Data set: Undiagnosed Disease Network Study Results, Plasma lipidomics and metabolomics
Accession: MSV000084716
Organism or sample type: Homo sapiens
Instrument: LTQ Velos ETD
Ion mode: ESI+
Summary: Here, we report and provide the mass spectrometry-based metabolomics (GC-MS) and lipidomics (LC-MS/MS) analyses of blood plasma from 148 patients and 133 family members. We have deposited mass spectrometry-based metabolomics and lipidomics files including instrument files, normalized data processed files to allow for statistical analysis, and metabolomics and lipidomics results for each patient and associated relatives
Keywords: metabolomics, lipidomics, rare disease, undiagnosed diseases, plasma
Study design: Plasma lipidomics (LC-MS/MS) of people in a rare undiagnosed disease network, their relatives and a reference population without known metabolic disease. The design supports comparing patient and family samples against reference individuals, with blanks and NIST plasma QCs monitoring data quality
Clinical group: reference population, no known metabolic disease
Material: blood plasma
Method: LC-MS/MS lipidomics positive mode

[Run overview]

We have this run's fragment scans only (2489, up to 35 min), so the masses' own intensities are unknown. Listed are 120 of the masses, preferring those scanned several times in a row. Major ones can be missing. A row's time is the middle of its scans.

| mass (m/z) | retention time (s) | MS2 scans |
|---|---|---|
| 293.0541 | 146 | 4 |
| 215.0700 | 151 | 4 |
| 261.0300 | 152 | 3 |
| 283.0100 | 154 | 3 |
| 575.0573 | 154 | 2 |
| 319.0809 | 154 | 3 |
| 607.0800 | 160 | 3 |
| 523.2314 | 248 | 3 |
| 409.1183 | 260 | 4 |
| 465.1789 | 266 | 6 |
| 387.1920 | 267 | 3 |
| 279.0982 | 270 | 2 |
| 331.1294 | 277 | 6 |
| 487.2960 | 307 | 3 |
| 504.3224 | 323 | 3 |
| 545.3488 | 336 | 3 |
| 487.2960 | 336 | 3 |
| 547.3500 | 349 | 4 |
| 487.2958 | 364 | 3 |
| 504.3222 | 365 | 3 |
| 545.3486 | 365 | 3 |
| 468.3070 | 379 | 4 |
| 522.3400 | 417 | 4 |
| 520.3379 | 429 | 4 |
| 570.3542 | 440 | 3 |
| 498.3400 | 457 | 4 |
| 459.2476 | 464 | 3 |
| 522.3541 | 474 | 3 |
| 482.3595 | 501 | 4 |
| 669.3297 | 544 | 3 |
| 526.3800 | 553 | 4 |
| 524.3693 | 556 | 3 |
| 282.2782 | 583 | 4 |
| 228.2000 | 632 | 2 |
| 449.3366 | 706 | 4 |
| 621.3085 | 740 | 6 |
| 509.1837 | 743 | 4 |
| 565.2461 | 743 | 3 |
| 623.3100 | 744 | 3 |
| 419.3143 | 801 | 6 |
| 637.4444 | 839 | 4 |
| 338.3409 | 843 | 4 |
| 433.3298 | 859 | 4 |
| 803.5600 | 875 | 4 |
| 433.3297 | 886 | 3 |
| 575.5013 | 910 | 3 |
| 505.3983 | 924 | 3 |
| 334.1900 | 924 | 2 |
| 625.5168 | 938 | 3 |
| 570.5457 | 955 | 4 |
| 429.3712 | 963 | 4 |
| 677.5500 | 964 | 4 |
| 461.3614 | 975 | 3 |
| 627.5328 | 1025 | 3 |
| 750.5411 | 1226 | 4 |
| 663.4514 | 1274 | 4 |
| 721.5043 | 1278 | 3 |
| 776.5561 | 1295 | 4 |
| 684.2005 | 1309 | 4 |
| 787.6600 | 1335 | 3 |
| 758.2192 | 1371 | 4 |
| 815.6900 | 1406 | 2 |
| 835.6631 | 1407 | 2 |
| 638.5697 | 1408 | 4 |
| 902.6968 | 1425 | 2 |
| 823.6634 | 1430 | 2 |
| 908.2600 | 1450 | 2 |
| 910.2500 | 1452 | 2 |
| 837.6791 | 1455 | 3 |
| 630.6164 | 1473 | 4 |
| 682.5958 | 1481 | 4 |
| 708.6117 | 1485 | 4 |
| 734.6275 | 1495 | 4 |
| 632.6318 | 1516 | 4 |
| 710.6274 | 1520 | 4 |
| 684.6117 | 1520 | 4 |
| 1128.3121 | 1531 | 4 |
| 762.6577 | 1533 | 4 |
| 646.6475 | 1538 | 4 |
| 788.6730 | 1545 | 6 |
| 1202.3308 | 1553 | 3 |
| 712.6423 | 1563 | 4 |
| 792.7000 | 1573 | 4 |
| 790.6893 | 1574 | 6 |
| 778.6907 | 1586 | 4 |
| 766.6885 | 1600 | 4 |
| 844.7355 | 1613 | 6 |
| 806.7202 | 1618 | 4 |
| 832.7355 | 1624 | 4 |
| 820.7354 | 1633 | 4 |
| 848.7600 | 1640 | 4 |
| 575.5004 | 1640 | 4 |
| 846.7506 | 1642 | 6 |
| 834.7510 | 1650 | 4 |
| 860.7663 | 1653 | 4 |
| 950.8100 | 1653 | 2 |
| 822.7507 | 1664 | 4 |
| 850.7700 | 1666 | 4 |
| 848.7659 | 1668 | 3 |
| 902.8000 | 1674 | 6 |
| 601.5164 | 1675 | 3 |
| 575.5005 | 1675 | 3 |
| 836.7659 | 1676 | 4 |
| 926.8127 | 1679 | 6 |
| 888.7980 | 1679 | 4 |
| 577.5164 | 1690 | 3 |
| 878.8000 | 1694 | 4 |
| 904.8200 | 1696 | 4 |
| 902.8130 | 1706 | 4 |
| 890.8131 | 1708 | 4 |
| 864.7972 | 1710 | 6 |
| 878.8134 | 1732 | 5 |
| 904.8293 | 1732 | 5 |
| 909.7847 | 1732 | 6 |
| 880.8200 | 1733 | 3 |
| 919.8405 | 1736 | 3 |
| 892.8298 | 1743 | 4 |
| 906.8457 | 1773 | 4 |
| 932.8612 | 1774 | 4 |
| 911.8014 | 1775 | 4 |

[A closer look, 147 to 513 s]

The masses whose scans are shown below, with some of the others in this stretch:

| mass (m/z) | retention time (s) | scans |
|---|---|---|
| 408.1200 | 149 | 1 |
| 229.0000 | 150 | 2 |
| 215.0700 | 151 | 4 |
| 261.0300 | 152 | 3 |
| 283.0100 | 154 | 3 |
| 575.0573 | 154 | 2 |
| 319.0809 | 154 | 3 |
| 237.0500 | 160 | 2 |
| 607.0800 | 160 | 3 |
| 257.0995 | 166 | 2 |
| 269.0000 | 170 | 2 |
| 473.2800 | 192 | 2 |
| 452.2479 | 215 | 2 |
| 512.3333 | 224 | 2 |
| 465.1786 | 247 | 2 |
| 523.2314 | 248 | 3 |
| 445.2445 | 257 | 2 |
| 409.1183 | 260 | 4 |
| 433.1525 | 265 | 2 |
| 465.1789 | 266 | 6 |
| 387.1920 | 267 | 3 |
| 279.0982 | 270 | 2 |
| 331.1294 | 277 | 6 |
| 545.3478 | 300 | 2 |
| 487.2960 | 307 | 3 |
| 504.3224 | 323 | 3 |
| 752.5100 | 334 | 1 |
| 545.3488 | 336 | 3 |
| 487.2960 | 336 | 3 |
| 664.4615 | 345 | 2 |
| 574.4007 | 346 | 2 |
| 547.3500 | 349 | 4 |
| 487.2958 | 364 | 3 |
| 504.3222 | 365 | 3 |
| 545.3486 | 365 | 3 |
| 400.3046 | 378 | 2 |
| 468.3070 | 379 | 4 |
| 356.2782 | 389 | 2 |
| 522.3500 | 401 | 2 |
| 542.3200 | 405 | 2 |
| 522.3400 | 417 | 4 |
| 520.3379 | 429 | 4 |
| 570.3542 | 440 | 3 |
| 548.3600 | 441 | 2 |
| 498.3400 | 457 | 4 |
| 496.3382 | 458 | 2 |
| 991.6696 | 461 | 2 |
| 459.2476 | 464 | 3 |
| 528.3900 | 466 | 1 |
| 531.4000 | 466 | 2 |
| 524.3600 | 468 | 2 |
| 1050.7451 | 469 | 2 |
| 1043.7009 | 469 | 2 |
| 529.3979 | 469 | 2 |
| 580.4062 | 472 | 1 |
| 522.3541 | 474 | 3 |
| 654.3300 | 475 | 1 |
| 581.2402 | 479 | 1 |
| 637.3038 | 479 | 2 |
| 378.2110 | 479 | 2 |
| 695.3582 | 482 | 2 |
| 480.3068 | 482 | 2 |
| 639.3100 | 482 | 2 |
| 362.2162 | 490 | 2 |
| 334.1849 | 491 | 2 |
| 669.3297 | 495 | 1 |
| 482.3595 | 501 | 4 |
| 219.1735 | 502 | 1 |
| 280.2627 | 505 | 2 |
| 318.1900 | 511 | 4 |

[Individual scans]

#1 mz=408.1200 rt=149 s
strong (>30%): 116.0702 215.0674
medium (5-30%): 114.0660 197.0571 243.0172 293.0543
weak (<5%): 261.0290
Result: Low-mass fragments fit 116.0702 C5H10NO2+, 114.0660 C4H8N3O+. No formula scored well. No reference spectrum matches.

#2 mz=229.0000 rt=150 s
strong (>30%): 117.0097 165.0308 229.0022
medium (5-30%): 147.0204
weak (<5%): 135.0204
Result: Probably not a sample metabolite as such: calcium adduct ion, CaC5H7N3O5+. Estimated probability 0.56.

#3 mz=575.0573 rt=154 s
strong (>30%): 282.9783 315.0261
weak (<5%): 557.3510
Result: Ranked ion formulas (unconfirmed): C26H20ClO13+ 0.09. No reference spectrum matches.

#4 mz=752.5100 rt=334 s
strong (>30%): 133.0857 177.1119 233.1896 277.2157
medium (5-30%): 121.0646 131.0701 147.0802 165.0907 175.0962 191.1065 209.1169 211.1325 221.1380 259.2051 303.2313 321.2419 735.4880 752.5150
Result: C38H74NO13+; most likely C38H70O13 as [M+NH4]+. No structure assigned. Estimated probability 0.98.
Possible structures for C38H70O13 [M+NH4]+ (probability):
- CC(C)(C)CC(C)(C)c1ccc(OCCOCCOCCOCCOCCOCCOCCOCCOCCOCCOCCOCCO)cc1 (48%)
- CCCCCCCCc1ccc(OCCOCCOCCOCCOCCOCCOCCOCCOCCOCCOCCOCCO)cc1 (12%)
- other (40%)
Peaks:
- 752.5150 C38H74NO13+ (precursor)
- 735.4880 C38H71O13+
- 321.2419 C20H33O3+
- 303.2313 C20H31O2+
- 277.2157 C18H29O2+
- 259.2051 C18H27O+
- 233.1896 C16H25O+
- 221.1380 C10H21O5+
- 211.1325 C12H19O3+
- 209.1169 C12H17O3+
- 191.1065 C12H15O2+
- 177.1119 C8H17O4+
- 175.0962 C8H15O4+
- 165.0907 C10H13O2+
- 147.0802 C10H11O+
- 133.0857 C6H13O3+
- 131.0701 C6H11O3+
- 121.0646 C8H9O+

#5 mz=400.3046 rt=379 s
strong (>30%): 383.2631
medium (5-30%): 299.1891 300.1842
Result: The ion is C22H42NO5+. This scan alone may not settle the call.

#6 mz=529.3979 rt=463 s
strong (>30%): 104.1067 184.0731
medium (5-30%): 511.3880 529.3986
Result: Precursor ion composition C32H53N2O4+; no structure assigned.
Peaks:
- 529.3986 C32H53N2O4+ (precursor)
- 511.3880 C32H51N2O3+
- 104.1067 C5H14NO+

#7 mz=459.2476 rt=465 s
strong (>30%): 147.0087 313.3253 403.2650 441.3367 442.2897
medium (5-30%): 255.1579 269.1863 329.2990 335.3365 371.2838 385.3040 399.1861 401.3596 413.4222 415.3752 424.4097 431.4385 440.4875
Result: Ion formula probably C21H41NaO7P+. This scan alone may not settle the call.

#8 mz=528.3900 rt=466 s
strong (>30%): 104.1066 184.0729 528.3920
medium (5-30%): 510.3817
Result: Losses from the precursor: H2O to 510.3817. Low-mass fragments fit 104.1066 C5H14NO+. Possible markers: 104.1066 (choline). Ranked ion formulas (unconfirmed): C28H55N3O4P+ 0.10. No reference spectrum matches.

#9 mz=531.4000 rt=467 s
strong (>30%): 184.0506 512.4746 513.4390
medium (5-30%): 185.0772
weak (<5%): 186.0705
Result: Ion formula probably C33H55O5+. This scan alone may not settle the call. Some main peaks are unassigned, so the spectrum may be mixed.

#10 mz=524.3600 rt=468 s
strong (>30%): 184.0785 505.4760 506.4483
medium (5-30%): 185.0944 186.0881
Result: The ion is C26H53NO7P+. What was isolated is the M+2 isotope of that ion.

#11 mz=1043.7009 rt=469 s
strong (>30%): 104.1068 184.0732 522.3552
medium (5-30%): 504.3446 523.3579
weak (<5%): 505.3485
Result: The ion is C52H105N2O14P2+. Estimated probability 0.99.
Peaks:
- 184.0732 C5H15NO4P+
- 104.1068 C5H14NO+

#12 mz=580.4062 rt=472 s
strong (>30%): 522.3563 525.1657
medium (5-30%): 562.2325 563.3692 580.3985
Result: Ion formula probably C28H59N3O7P+. This scan alone may not settle the call. Some main peaks are unassigned, so the spectrum may be mixed.

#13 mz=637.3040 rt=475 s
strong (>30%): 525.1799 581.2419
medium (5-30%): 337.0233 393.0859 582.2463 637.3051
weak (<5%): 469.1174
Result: Ion formula probably C33H51O8P2+. Estimated probability 0.58.
Possible structures for C33H50O8P2 [M+H]+ (probability):
- CC(C)(C)c1ccc(OP2(=O)OCC3(CO2)COP(=O)(Oc2ccc(C(C)(C)C)cc2C(C)(C)C)OC3)c(C(C)(C)C)c1 (47%)
- other (53%)
Peaks:
- 637.3051 C33H51O8P2+ (precursor)
- 581.2419 C29H43O8P2+
- 525.1799 C25H35O8P2+
- 469.1174 C21H27O8P2+
- 393.0859 C15H23O8P2+
- 337.0233 C11H15O8P2+

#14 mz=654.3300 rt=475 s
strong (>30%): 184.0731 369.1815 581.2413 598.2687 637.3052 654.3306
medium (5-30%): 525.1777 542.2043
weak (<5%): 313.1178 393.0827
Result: Ion formula probably C33H54NO8P2+. This scan alone may not settle the call. Estimated probability 0.78.
Peaks:
- 654.3306 C33H54NO8P2+ (precursor)
- 637.3052 C33H51O8P2+
- 598.2687 C29H46NO8P2+
- 581.2413 C29H43O8P2+
- 542.2043 C25H38NO8P2+
- 525.1777 C25H35O8P2+
- 369.1815 C19H30O5P+
- 184.0731 C5H15NO4P+

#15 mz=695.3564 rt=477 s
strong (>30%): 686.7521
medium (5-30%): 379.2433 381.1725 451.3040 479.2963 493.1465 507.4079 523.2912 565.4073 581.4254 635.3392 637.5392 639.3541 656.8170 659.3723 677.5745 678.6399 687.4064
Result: Ion formula probably C35H57N2O8P2+. Another ion of the same compound would help confirm this. Some main peaks are unassigned, so the spectrum may be mixed.

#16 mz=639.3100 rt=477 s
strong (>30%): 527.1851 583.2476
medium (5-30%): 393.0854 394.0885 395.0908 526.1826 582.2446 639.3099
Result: Losses from the precursor: C4H8 to 583.2476. Ranked ion formulas (unconfirmed): C31H47N2O12+ 0.16. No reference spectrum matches.

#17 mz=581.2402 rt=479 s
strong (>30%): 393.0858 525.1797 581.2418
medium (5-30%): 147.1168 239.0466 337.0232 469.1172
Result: Losses from the precursor: C4H8 to 525.1797. Low-mass fragments fit 147.1168 C11H15+. Ranked ion formulas (unconfirmed): C29H43O8P2+ 0.21; C23H42NaO15+ 0.17. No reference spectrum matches.

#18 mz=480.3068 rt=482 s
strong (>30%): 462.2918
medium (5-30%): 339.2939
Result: The ion is C23H47NO7P+.

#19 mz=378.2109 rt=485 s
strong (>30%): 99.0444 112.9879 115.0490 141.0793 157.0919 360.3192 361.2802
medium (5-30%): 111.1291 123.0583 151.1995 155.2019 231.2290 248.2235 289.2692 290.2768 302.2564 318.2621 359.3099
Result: Low-mass fragments fit 99.0444 C5H7O2+. No formula scored well. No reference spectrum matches.

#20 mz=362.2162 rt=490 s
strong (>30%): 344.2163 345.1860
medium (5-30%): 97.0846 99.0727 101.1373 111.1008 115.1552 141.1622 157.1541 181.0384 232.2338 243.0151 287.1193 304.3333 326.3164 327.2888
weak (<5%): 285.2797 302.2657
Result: The ion is C17H32NO7+. This scan alone may not settle the call.

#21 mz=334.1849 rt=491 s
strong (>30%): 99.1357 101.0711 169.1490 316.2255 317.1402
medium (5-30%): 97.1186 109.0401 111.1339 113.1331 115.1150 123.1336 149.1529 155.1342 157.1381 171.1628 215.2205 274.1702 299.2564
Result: Low-mass fragments fit 101.0711 C4H9N2O+. No formula scored well. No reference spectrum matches.

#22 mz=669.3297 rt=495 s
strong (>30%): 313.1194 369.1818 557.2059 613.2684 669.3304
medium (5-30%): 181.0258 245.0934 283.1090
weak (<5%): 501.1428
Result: Losses from the precursor: C4H8 to 613.2684. Ranked ion formulas (unconfirmed): C34H55O9P2+ 0.16. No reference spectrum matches.

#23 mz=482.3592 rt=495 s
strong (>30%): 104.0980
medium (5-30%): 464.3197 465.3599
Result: Ion formula probably C24H53NO6P+. Some main peaks are unassigned, so the spectrum may be mixed.

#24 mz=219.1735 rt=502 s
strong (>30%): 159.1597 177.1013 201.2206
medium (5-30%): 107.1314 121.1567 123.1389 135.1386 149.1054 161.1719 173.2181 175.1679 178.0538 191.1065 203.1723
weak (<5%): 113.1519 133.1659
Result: Ion formula probably C15H23O+. This scan alone may not settle the call.

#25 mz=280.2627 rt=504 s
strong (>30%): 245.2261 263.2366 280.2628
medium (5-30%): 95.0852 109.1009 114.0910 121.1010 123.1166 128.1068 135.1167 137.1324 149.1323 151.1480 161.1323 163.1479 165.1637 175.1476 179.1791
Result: The ion is C18H34NO+. Estimated probability 1.00.
Peaks:
- 280.2628 C18H34NO+ (precursor)
- 263.2366 C18H31O+
- 245.2261 C18H29+
- 179.1791 C13H23+
- 165.1637 C12H21+
- 163.1479 C12H19+
- 151.1480 C11H19+
- 149.1323 C11H17+
- 137.1324 C10H17+
- 135.1167 C10H15+
- 128.1068 C7H14NO+
- 123.1166 C9H15+
- 121.1010 C9H13+
- 114.0910 C6H12NO+
- 109.1009 C8H13+
- 95.0852 C7H11+

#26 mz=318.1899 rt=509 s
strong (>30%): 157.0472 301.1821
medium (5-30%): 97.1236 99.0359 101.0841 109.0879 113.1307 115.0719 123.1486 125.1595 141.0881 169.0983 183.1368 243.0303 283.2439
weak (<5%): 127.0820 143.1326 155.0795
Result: The ion is C15H28NO6+. This scan alone may not settle the call. Some main peaks are unassigned, so the spectrum may be mixed.

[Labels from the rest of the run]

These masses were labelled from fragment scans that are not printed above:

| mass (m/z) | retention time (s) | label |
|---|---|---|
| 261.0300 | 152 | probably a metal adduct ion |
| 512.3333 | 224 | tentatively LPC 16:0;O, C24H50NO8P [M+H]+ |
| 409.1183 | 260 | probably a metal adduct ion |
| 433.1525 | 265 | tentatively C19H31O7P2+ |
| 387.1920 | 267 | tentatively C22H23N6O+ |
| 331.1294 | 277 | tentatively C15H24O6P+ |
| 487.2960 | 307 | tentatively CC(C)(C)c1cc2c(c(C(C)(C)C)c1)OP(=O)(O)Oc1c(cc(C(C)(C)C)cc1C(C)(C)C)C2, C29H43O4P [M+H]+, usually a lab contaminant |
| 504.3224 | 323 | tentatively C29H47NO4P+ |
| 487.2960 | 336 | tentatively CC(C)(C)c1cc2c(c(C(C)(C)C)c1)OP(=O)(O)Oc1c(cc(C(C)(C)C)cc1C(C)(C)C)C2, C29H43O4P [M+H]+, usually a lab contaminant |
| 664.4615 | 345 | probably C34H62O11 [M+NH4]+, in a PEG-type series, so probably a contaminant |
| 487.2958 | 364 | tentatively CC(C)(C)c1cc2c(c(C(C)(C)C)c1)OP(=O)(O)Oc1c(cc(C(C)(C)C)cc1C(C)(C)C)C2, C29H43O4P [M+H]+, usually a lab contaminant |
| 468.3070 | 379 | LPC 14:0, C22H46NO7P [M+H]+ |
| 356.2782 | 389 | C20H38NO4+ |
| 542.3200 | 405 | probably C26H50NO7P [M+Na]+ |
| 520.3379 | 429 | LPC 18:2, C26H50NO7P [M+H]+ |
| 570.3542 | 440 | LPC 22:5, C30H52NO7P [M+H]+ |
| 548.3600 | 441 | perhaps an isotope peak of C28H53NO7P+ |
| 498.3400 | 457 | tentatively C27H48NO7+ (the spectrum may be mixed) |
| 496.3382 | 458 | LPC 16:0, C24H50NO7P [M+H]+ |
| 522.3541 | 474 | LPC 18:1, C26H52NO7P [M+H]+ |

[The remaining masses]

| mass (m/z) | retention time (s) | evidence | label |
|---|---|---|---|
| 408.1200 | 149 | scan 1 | unknown |
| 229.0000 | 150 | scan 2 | probably a calcium adduct ion |
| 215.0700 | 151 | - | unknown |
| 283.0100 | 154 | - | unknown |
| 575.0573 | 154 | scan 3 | unknown |
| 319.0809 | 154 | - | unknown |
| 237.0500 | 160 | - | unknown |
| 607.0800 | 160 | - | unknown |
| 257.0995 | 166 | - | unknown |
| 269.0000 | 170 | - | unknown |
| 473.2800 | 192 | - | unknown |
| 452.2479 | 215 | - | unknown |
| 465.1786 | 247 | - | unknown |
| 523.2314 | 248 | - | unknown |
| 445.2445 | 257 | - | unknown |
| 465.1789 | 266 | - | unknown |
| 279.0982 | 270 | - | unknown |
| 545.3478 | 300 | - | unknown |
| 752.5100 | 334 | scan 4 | probably C38H70O13 [M+NH4]+ |
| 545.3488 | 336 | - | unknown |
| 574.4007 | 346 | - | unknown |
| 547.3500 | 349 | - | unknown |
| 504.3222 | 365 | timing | probably [M+NH4]+ of the molecule that gives 487.2958 (C29H43O4P), usually a lab contaminant |
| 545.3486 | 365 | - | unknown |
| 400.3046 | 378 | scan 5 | probably C22H42NO5+ |
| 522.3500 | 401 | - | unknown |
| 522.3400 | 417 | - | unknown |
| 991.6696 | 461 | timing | probably [2M+H]+ of the molecule that gives 496.3382 (LPC 16:0) |
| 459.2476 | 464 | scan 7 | tentatively C21H41NaO7P+ |
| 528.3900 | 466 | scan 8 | unknown |
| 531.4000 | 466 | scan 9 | tentatively C33H55O5+ (the spectrum may be mixed) |
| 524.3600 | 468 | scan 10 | perhaps an isotope peak of C26H53NO7P+ |
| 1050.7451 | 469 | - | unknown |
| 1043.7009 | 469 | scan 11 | C52H105N2O14P2+ |
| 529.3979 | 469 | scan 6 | C32H53N2O4+ |
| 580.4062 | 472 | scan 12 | tentatively C28H59N3O7P+ (the spectrum may be mixed) |
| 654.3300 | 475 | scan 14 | tentatively C33H54NO8P2+ |
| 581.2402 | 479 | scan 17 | unknown |
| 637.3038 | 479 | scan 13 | tentatively C33H51O8P2+ |
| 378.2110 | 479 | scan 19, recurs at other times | unknown (perhaps background, or a peak's tail) |
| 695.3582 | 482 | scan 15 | tentatively C35H57N2O8P2+ (the spectrum may be mixed) |
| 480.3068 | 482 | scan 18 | probably C23H47NO7P+ |
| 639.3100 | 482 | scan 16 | unknown |
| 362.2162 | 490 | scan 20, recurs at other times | probably C17H32NO7+ (perhaps background, or a peak's tail) |
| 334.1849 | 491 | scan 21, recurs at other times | unknown (perhaps background, or a peak's tail) |
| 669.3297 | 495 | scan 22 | unknown |
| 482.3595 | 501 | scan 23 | tentatively C24H53NO6P+ (the spectrum may be mixed) |
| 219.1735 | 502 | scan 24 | tentatively C15H23O+ |
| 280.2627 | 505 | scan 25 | C18H34NO+ |
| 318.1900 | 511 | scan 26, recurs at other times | probably C15H28NO6+ (the spectrum may be mixed) (perhaps background, or a peak's tail) |

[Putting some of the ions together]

- At 364 s, 2 masses probably come from one molecule, tentatively CC(C)(C)c1cc2c(c(C(C)(C)C)c1)OP(=O)(O)Oc1c(cc(C(C)(C)C)cc1C(C)(C)C)C2 (C29H43O4P), usually a lab contaminant: 487.2958 [M+H]+ and 504.3222 [M+NH4]+.
- At 458 s, 2 masses probably come from one molecule, LPC 16:0 (C24H50NO7P): 496.3382 [M+H]+ and 991.6696 [2M+H]+.